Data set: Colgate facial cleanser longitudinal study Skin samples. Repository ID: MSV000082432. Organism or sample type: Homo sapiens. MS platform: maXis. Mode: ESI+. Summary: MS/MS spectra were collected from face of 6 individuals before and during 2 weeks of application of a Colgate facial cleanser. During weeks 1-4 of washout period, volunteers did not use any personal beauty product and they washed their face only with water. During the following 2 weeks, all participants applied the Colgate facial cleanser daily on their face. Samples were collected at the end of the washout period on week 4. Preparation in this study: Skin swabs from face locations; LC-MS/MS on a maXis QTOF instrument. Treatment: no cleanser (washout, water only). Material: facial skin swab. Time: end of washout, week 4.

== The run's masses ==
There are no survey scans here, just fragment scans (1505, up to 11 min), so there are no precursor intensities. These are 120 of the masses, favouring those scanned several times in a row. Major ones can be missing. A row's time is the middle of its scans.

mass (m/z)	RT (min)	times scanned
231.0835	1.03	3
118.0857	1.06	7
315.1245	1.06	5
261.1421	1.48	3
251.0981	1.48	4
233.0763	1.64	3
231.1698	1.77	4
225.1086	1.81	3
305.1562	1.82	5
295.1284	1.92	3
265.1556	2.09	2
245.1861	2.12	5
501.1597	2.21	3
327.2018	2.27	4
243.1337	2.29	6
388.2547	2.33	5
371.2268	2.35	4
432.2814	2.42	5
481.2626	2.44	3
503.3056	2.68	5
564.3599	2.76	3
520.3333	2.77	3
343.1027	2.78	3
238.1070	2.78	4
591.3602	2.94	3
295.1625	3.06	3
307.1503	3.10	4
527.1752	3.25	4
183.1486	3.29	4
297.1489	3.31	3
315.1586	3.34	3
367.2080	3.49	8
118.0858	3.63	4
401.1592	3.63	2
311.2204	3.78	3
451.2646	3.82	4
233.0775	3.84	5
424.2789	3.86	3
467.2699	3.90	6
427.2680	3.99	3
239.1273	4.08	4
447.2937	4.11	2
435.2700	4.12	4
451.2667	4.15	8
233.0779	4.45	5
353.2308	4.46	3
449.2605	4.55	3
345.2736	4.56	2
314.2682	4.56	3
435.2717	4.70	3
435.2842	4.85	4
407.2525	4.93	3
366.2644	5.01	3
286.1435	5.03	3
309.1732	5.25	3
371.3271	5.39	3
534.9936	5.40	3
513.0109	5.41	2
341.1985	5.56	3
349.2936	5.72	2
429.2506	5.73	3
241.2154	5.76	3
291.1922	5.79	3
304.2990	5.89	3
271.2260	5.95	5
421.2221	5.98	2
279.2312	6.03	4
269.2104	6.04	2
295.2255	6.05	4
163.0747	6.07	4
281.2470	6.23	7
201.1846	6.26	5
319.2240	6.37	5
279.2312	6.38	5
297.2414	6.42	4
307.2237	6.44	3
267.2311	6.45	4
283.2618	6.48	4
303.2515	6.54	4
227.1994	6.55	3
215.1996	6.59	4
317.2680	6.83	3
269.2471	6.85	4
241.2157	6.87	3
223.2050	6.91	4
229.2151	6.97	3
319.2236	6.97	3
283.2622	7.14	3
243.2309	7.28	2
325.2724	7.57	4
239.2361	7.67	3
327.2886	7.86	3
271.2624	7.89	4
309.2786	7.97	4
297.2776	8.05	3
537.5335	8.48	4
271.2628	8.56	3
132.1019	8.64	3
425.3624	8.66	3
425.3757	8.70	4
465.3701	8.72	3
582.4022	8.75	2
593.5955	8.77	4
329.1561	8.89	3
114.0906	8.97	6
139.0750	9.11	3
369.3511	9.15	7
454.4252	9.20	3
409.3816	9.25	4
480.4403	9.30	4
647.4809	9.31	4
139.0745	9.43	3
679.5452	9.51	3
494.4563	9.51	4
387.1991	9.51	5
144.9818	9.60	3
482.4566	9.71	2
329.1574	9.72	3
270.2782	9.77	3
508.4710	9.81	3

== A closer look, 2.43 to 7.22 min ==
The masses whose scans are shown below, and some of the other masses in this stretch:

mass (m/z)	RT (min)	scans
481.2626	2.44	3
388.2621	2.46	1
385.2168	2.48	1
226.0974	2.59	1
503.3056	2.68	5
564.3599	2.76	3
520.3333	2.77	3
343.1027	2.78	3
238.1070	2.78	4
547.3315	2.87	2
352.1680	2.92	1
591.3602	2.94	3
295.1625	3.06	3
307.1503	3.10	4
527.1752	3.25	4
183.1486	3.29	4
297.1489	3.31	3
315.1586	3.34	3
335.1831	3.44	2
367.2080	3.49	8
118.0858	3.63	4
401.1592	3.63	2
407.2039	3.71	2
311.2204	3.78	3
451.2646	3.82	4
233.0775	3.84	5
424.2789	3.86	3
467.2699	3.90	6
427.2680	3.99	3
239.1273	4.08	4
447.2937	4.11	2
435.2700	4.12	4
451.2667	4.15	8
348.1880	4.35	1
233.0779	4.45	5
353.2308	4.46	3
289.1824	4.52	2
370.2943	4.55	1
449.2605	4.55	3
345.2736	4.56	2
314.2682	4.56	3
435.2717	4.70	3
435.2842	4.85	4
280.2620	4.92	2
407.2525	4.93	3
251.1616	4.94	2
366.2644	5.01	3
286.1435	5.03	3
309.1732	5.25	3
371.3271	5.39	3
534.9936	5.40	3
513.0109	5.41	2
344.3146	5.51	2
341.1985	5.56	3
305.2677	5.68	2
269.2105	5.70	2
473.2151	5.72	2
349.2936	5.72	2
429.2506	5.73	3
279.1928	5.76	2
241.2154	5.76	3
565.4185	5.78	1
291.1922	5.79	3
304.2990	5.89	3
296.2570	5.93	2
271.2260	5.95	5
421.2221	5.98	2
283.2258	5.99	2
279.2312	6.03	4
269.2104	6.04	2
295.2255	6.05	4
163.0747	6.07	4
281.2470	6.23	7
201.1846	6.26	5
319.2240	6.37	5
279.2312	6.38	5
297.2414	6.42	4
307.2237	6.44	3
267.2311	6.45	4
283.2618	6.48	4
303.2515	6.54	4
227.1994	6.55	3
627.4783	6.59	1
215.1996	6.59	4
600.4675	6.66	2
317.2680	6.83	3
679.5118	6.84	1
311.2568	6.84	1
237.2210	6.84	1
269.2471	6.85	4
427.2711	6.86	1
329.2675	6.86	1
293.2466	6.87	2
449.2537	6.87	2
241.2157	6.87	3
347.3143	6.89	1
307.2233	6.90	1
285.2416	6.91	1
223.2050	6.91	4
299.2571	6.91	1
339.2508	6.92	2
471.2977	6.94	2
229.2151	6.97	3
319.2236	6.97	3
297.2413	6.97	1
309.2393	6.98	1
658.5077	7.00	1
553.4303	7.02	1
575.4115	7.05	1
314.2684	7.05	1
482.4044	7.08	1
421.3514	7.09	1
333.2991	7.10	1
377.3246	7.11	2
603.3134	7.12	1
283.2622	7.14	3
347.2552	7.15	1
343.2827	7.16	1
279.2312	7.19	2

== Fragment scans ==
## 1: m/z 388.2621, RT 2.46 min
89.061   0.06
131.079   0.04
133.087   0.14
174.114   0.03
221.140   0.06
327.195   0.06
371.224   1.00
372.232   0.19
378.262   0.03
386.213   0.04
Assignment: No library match. Candidate ion formulas, none certain: C19H38N3O3S+, score 0.12. Fragments with one fitting formula: 89.061 C4H9O2+.

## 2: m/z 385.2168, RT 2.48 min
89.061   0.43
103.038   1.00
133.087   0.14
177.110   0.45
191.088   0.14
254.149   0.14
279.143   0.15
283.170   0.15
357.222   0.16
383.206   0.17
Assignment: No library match. Formula: undetermined. Losses from the precursor: CO to 357.222. Fragments with one fitting formula: 103.038 C4H7O3+.

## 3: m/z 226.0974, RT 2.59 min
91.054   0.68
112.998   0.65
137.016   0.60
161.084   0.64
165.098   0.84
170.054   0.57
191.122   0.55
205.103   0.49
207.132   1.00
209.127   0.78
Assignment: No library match. Formula: undetermined. Fragments with one fitting formula: 91.054 C7H7+.

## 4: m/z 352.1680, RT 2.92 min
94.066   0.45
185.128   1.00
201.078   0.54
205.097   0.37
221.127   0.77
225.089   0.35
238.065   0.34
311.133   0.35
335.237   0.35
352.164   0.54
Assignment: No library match. Candidate ion formulas, none certain: C17H26N3O3S+, score 0.14.

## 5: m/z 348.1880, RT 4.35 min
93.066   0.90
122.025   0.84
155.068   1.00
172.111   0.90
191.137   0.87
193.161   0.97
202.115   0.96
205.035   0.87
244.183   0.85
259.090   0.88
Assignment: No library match. Formula: undetermined.

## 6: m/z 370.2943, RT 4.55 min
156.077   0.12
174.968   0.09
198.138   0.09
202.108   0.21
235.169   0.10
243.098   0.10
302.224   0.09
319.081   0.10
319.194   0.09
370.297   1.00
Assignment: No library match. Candidate ion formulas, none certain: C21H40NO4+, score 0.40.

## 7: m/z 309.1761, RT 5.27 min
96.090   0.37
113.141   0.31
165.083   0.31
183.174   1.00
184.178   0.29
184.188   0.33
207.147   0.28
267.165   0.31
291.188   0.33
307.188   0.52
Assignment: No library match. Formula: undetermined. Losses from the precursor: C2H2O to 267.165.

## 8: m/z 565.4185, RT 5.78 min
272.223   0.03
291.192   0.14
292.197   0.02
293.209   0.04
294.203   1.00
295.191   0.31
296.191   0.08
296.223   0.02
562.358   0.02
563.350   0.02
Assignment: The ion is C30H58N2NaO6+. Another ion of the same compound would help confirm this.
Assigned peaks: 294.203 C15H29NNaO3+ | 295.191 C17H27O4+

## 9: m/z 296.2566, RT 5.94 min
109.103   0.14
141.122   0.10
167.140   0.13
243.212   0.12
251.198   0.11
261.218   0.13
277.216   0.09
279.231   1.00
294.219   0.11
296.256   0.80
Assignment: Best ion formula, uncertain: C18H34NO2+.
Assigned peaks: 243.212 C18H27+ loss of 2 H2O + NH3 | 279.231 C18H31O2+ loss of NH3 | 296.256 precursor

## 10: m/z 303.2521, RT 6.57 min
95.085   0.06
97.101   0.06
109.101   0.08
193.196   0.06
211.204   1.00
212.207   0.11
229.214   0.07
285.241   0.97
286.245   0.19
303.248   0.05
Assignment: C17H34O4, seen as [M+H]+: MG 14:0.
Assigned peaks: 95.085 C7H11+ | 97.101 C7H13+ | 109.101 C8H13+ | 211.204 C14H27O+ loss of C3H8O3 | 229.214 C14H29O2+ loss of C3H6O2 | 285.241 C17H33O3+ loss of H2O

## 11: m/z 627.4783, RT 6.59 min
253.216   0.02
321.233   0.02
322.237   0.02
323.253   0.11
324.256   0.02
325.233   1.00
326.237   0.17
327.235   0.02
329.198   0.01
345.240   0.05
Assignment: Elutes with scan 10, and the two masses fit one molecule, C17H34O4, as [M+H]+ there and [2M+Na]+ here. That would make the ion C34H68NaO8+.
Assigned peaks: 323.253 C18H36NaO3+ | 325.233 C17H34NaO4+

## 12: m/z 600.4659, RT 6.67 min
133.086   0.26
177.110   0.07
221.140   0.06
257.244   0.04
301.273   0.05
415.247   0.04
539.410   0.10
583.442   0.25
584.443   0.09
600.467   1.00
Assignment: The ion is C30H66NO10+.
Assigned peaks: 133.086 C6H13O3+ | 177.110 C8H17O4+ | 301.273 C18H37O3+ | 539.410 C28H59O9+ loss of C2H7NO | 583.442 C30H63O10+ loss of NH3 | 600.467 precursor

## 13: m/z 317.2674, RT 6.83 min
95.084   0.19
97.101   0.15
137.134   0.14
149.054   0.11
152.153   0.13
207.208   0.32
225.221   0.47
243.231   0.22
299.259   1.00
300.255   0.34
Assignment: Probably MG 15:0, C18H36O4, as [M+H]+.
Assigned peaks: 95.084 C7H11+ | 97.101 C7H13+ | 225.221 C15H29O+ loss of C3H8O3 | 243.231 C15H31O2+ loss of C3H6O2 | 299.259 C18H35O3+ loss of H2O

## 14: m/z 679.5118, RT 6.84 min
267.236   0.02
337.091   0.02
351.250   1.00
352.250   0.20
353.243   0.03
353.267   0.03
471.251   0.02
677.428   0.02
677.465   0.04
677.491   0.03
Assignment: Best ion formula, uncertain: C38H72NaO8+. Another ion of the same compound would help confirm this.

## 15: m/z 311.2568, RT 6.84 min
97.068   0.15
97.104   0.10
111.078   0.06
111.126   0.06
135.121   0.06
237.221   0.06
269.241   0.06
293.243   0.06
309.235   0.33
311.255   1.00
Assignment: Best ion formula, uncertain: C19H35O3+.

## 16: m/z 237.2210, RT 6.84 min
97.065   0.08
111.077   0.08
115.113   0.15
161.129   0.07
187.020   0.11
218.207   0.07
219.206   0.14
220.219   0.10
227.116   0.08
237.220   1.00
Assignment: Best ion formula, uncertain: C16H29O+. Possibly formed in the source.

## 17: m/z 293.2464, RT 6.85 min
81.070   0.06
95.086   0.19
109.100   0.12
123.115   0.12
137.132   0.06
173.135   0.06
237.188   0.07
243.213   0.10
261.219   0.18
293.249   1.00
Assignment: Ion C19H33O2+, likely [M+H]+ of C19H32O2; structure open.
Assigned peaks: 81.070 C6H9+ | 95.086 C7H11+ loss of C12H22O2 | 109.100 C8H13+ loss of C11H20O2 | 137.132 C10H17+ loss of C9H16O2 | 261.219 C18H29O+ loss of CH4O | 293.249 precursor

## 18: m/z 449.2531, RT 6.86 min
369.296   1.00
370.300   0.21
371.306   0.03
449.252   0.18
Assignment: [M+Na]+ of C20H42O7S; probably 2-[2-(2-tetradecoxyethoxy)ethoxy]ethyl hydrogen sulfate, CCCCCCCCCCCCCCOCCOCCOCCOS(=O)(=O)O or a near isomer.
Assigned peaks: 369.296 C20H42NaO4+ loss of SO3 | 449.252 precursor

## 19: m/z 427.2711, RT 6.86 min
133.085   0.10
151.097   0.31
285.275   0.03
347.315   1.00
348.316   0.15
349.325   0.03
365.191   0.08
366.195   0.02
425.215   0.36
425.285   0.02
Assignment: Elutes with scan 18, and the two masses fit one molecule, C20H42O7S, as [M+Na]+ there and [M+H]+ here. Tentatively 2-[2-(2-tetradecoxyethoxy)ethoxy]ethyl hydrogen sulfate, CCCCCCCCCCCCCCOCCOCCOCCOS(=O)(=O)O or a related isomer (C20H42O7S, [M+H]+).
Assigned peaks: 133.085 C6H13O3+ | 151.097 C6H15O4+ | 347.315 C20H43O4+ loss of SO3

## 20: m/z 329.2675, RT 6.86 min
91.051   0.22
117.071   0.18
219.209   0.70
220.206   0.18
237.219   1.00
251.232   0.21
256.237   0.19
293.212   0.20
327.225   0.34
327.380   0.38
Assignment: Best ion formula, uncertain: C19H37O4+.

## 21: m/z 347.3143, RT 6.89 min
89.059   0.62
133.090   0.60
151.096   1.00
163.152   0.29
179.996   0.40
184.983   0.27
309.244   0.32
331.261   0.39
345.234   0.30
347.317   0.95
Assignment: Best ion formula, uncertain: C20H43O4+. A better scan would help confirm this. Much of the strong signal is not assigned to this ion.

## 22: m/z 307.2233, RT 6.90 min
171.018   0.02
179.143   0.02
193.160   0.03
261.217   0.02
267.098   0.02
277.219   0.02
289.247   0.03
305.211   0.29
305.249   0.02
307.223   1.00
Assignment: The ion is C17H32NaO3+. Another ion of the same compound would help confirm this.

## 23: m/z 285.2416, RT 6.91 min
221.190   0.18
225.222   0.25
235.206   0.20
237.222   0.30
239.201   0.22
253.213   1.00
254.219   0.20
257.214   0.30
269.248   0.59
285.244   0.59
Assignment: Best ion formula, uncertain: C17H33O3+.

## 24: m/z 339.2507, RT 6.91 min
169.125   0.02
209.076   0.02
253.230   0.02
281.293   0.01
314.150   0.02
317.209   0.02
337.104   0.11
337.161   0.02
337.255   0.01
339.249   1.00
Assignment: Best ion formula, uncertain: C20H35O4+. A better scan would help confirm this.

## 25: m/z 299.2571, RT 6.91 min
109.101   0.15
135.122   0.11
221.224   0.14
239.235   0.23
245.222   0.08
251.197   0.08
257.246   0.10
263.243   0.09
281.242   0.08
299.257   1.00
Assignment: The ion is C18H35O3+.

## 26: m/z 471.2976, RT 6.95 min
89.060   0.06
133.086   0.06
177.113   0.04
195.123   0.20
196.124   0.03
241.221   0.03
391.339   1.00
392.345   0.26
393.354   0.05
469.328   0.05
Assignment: Tentatively CCCCCCCCCCCCCCOCCOCCOCCOCCOS(=O)(=O)O or a related isomer (C22H46O8S, [M+H]+). Likely class: Organic sulfuric acids and derivatives.
Assigned peaks: 89.060 C4H9O2+ | 133.086 C6H13O3+ | 195.123 C8H19O5+ | 391.339 C22H47O5+ loss of SO3

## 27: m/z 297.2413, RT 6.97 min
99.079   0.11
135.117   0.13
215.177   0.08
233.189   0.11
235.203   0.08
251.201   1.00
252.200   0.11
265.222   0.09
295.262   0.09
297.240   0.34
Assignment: Best ion formula, uncertain: C18H33O3+.
Assigned peaks: 99.079 C6H11O+ loss of C12H22O2 | 135.117 C10H15+ loss of C8H18O3 | 215.177 C16H23+ | 233.189 C16H25O+ | 235.203 C16H27O+ loss of C2H6O2 | 251.201 C16H27O2+ loss of C2H6O | 297.240 precursor

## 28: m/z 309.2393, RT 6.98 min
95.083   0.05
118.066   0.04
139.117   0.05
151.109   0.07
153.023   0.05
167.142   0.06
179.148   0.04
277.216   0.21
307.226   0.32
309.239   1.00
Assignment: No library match. Candidate ion formulas, none certain: C19H33O3+, score 0.63. If C19H33O3+: assigned ions: 277.216 C18H29O2+, 167.142 C11H19O+.

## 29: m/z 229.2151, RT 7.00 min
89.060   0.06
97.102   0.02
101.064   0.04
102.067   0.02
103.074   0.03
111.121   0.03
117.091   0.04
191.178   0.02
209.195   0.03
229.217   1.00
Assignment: The ion is C14H29O2+.

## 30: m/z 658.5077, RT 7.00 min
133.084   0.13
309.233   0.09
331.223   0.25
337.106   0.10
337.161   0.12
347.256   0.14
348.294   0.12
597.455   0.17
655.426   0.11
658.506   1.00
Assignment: Best ion formula, uncertain: C33H72NO11+. A better scan would help confirm this.

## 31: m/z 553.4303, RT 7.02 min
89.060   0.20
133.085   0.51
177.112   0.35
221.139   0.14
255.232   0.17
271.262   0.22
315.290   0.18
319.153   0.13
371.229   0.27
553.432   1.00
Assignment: Ion C29H61O9+, likely [M+H]+ of C29H60O9; structure open.
Assigned peaks: 89.060 C4H9O2+ | 133.085 C6H13O3+ | 177.112 C8H17O4+ | 221.139 C10H21O5+ | 255.232 C16H31O2+ | 271.262 C17H35O2+ | 315.290 C19H39O3+ | 371.229 C16H35O9+ loss of C13H26 | 553.432 precursor
Chance of each structure for C29H60O9 [M+H]+: CCCCCCCCCCCCCOCCOCCOCCOCCOCCOCCOCCOCCO: 23% | something else: 77%

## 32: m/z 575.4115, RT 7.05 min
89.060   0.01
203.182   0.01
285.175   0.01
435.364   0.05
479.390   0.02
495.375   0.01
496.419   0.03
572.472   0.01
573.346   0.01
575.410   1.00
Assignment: Elutes with scan 31, and together they fit one molecule, C29H60O9, as [M+H]+ there and [M+Na]+ here. That would make the ion C29H60NaO9+.

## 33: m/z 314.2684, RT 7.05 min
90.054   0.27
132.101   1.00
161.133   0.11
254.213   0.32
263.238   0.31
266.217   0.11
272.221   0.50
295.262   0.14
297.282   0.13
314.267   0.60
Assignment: Ion C18H36NO3+, likely [M+H]+ of C18H35NO3; structure open.
Assigned peaks: 90.054 C3H8NO2+ | 132.101 C6H14NO2+ loss of C12H22O | 161.133 C12H17+ | 272.221 C15H30NO3+ loss of C3H6 | 314.267 precursor

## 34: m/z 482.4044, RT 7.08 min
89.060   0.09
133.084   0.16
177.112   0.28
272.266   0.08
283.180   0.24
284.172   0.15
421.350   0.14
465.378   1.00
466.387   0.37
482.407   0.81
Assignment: Ion C25H56NO7+, likely [M+NH4]+ of C25H52O7; structure open. A better scan would help confirm this.
Assigned peaks: 421.350 C23H49O6+ loss of C2H7NO | 465.378 C25H53O7+ loss of NH3 | 482.407 precursor
Chance of each structure for C25H52O7 [M+NH4]+: CCCCCCCCCCCCCOCCOCCOCCOCCOCCOCCO: 27% | CC(C)CCCCCCCCCCOCCOCCOCCOCCOCCOCCO: 12% | something else: 61%

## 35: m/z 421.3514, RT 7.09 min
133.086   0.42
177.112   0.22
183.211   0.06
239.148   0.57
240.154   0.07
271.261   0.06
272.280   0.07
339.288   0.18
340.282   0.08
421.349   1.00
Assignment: Ion C23H49O6+, likely [M+H]+ of C23H48O6; structure open.
Assigned peaks: 183.211 C13H27+ | 239.148 C10H23O6+ loss of C13H26 | 271.261 C17H35O2+ loss of C6H14O4 | 339.288 C21H39O3+ | 421.349 precursor
Chance of each structure for C23H48O6 [M+H]+: 2-[2-[2-[2-(2-tridecoxyethoxy)ethoxy]ethoxy]ethoxy]ethanol, CCCCCCCCCCCCCOCCOCCOCCOCCOCCO: 10% | CCCCCCCOCCOCCOCCOCCOCCOCCCCCC: 3% | something else: 87%

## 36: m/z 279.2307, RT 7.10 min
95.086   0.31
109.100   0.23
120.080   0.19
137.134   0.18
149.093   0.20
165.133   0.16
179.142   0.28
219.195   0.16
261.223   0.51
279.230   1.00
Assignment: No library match. Formula: undetermined. Fragments with one fitting formula: 95.086 C7H11+.

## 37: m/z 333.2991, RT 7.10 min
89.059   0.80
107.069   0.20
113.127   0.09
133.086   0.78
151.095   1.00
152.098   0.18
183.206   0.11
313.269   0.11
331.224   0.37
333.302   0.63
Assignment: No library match. Candidate ion formulas, none certain: C19H41O4+, score 0.67. Top candidate: [M+H]+ of C19H40O4. If C19H41O4+: fragments: 151.095 C6H15O4+, 107.069 C4H11O3+.

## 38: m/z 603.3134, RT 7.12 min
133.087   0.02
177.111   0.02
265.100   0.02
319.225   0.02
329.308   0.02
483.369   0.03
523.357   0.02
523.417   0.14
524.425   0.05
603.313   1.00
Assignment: Best ion formula, uncertain: C29H43N6O8+. This spectrum alone may not be enough to confirm it.

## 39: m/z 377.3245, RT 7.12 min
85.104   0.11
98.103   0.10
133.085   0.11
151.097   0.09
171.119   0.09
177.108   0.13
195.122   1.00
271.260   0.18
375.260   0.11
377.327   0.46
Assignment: Ion C21H45O5+, likely [M+H]+ of C21H44O5; structure open.
Assigned peaks: 151.097 C6H15O4+ | 195.122 C8H19O5+ loss of C13H26 | 271.260 C17H35O2+ loss of C4H10O3 | 377.327 precursor

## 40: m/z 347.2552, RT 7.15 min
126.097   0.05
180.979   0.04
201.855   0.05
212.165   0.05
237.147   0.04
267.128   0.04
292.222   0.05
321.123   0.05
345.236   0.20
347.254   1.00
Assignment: The ion is C20H36NaO3+. Another ion of the same compound would help confirm this.

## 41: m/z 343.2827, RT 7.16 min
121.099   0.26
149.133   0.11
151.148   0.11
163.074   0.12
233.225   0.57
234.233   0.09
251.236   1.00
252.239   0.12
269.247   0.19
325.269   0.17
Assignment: Ion C20H39O4+, likely [M+H]+ of C20H38O4; structure open.
Assigned peaks: 149.133 C11H17+ | 151.148 C11H19+ loss of C9H20O4 | 233.225 C17H29+ | 251.236 C17H31O+ loss of C3H8O3 | 269.247 C17H33O2+ loss of C3H6O2

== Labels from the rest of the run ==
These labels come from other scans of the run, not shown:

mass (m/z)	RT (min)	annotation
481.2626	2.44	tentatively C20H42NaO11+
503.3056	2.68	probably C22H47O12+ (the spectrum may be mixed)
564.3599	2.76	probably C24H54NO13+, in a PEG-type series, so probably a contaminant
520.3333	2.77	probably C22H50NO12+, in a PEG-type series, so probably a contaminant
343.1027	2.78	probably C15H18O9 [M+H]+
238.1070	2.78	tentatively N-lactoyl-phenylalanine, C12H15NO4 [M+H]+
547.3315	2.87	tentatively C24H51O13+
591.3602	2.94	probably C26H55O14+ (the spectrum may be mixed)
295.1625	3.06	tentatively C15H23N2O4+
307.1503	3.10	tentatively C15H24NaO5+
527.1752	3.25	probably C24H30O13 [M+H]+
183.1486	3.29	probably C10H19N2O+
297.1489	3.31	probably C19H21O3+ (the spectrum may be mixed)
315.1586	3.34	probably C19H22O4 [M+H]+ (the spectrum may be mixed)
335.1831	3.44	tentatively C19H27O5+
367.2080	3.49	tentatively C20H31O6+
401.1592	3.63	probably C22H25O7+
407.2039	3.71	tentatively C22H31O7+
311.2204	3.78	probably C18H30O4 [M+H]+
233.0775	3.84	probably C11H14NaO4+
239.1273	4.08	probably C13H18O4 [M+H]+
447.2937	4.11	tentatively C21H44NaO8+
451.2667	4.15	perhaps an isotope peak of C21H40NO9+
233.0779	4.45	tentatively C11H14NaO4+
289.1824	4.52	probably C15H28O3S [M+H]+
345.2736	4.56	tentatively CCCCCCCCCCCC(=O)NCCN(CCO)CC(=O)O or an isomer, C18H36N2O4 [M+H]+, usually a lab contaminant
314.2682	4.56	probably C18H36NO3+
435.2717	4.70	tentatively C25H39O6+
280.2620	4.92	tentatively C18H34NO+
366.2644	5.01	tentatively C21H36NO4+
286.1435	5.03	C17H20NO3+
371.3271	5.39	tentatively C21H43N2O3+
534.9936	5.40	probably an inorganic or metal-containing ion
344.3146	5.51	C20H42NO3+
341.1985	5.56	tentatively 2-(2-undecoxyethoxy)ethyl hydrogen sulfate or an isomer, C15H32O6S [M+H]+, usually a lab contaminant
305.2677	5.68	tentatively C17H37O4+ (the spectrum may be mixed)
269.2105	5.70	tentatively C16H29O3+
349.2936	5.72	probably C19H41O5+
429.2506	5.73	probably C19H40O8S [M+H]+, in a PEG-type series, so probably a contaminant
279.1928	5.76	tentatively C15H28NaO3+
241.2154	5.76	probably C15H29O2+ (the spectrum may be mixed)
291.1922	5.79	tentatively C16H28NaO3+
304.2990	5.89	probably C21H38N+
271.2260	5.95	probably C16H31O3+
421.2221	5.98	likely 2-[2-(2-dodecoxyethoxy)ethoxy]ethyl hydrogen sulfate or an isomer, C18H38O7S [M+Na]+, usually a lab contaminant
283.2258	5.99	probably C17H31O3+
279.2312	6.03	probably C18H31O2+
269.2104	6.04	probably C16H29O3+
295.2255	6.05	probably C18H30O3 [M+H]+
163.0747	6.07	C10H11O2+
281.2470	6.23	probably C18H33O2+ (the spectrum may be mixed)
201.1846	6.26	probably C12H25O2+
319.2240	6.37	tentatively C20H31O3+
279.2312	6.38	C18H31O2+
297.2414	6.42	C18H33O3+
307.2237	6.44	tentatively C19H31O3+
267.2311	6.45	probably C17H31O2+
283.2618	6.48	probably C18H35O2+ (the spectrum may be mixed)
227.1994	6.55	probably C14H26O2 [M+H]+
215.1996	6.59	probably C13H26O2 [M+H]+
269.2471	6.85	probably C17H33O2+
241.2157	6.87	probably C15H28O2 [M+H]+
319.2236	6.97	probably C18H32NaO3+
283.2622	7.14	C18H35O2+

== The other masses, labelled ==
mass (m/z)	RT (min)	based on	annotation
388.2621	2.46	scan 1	unassigned
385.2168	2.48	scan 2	unassigned
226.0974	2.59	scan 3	unassigned
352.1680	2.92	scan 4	unassigned
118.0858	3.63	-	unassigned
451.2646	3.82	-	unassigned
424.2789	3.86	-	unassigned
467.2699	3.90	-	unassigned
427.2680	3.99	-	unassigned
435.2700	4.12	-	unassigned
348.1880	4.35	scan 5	unassigned
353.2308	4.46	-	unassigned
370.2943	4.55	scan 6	unassigned
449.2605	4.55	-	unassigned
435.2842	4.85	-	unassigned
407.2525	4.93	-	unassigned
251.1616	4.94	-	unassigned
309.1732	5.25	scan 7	unassigned
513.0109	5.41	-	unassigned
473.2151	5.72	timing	probably [M+2Na-H]+ of the molecule that gives 429.2506 (C19H40O8S), in a PEG-type series, so probably a contaminant
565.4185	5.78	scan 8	probably C30H58N2NaO6+
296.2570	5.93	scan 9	tentatively C18H34NO2+
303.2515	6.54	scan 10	putatively MG 14:0, C17H34O4 [M+H]+
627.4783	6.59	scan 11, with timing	probably [2M+Na]+ of the molecule that gives 303.2515 (putatively MG 14:0)
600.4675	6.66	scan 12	C30H66NO10+
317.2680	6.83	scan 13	likely MG 15:0, C18H36O4 [M+H]+
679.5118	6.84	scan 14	tentatively C38H72NaO8+
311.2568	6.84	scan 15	tentatively C19H35O3+
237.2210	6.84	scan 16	tentatively C16H29O+
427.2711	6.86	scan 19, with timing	probably [M+H]+ of the molecule that gives 449.2537 (C20H42O7S), usually a lab contaminant
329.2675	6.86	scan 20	tentatively C19H37O4+
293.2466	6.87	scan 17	probably C19H32O2 [M+H]+
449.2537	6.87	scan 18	likely 2-[2-(2-tetradecoxyethoxy)ethoxy]ethyl hydrogen sulfate or an isomer, C20H42O7S [M+Na]+, usually a lab contaminant
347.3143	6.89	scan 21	tentatively C20H43O4+ (the spectrum may be mixed)
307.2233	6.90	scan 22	probably C17H32NaO3+
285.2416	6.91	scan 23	tentatively C17H33O3+
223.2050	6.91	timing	probably [M+H-H2O]+ of the molecule that gives 241.2157 (C15H28O2)
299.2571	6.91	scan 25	probably C18H35O3+
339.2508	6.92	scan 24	tentatively C20H35O4+
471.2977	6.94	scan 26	tentatively CCCCCCCCCCCCCCOCCOCCOCCOCCOS(=O)(=O)O or an isomer, C22H46O8S [M+H]+, usually a lab contaminant
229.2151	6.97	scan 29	probably C14H29O2+
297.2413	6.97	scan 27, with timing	probably [M+H-NH3]+ of the molecule that gives 314.2684 (C18H35NO3)
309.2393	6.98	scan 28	unassigned
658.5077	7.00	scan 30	tentatively C33H72NO11+
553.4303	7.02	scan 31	probably C29H60O9 [M+H]+
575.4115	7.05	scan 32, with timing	probably [M+Na]+ of the molecule that gives 553.4303 (C29H60O9)
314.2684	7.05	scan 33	probably C18H35NO3 [M+H]+
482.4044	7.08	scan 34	probably C25H52O7 [M+NH4]+
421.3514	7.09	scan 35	probably C23H48O6 [M+H]+
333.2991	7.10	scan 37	unassigned
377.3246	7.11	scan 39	probably C21H44O5 [M+H]+
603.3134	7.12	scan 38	tentatively C29H43N6O8+
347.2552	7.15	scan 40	probably C20H36NaO3+
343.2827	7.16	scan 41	probably C20H38O4 [M+H]+
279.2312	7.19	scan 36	unassigned

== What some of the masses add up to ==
- At 5.73 min, 2 masses probably come from one molecule, C19H40O8S, in a PEG-type series, so probably a contaminant: 429.2506 [M+H]+ and 473.2151 [M+2Na-H]+.
- At 6.54 min, 2 masses probably come from one molecule, putatively MG 14:0 (C17H34O4): 303.2515 [M+H]+ and 627.4783 [2M+Na]+.
- At 6.87 min, 2 masses probably come from one molecule, likely 2-[2-(2-tetradecoxyethoxy)ethoxy]ethyl hydrogen sulfate or an isomer (C20H42O7S), usually a lab contaminant: 449.2537 [M+Na]+ and 427.2711 [M+H]+.
- At 6.87 min, 2 masses probably come from one molecule, C15H28O2: 241.2157 [M+H]+ and 223.2050 [M+H-H2O]+.
- At 7.02 min, 2 masses probably come from one molecule, C29H60O9: 553.4303 [M+H]+ and 575.4115 [M+Na]+.
- At 7.05 min, 2 masses probably come from one molecule, C18H35NO3: 314.2684 [M+H]+ and 297.2413 [M+H-NH3]+.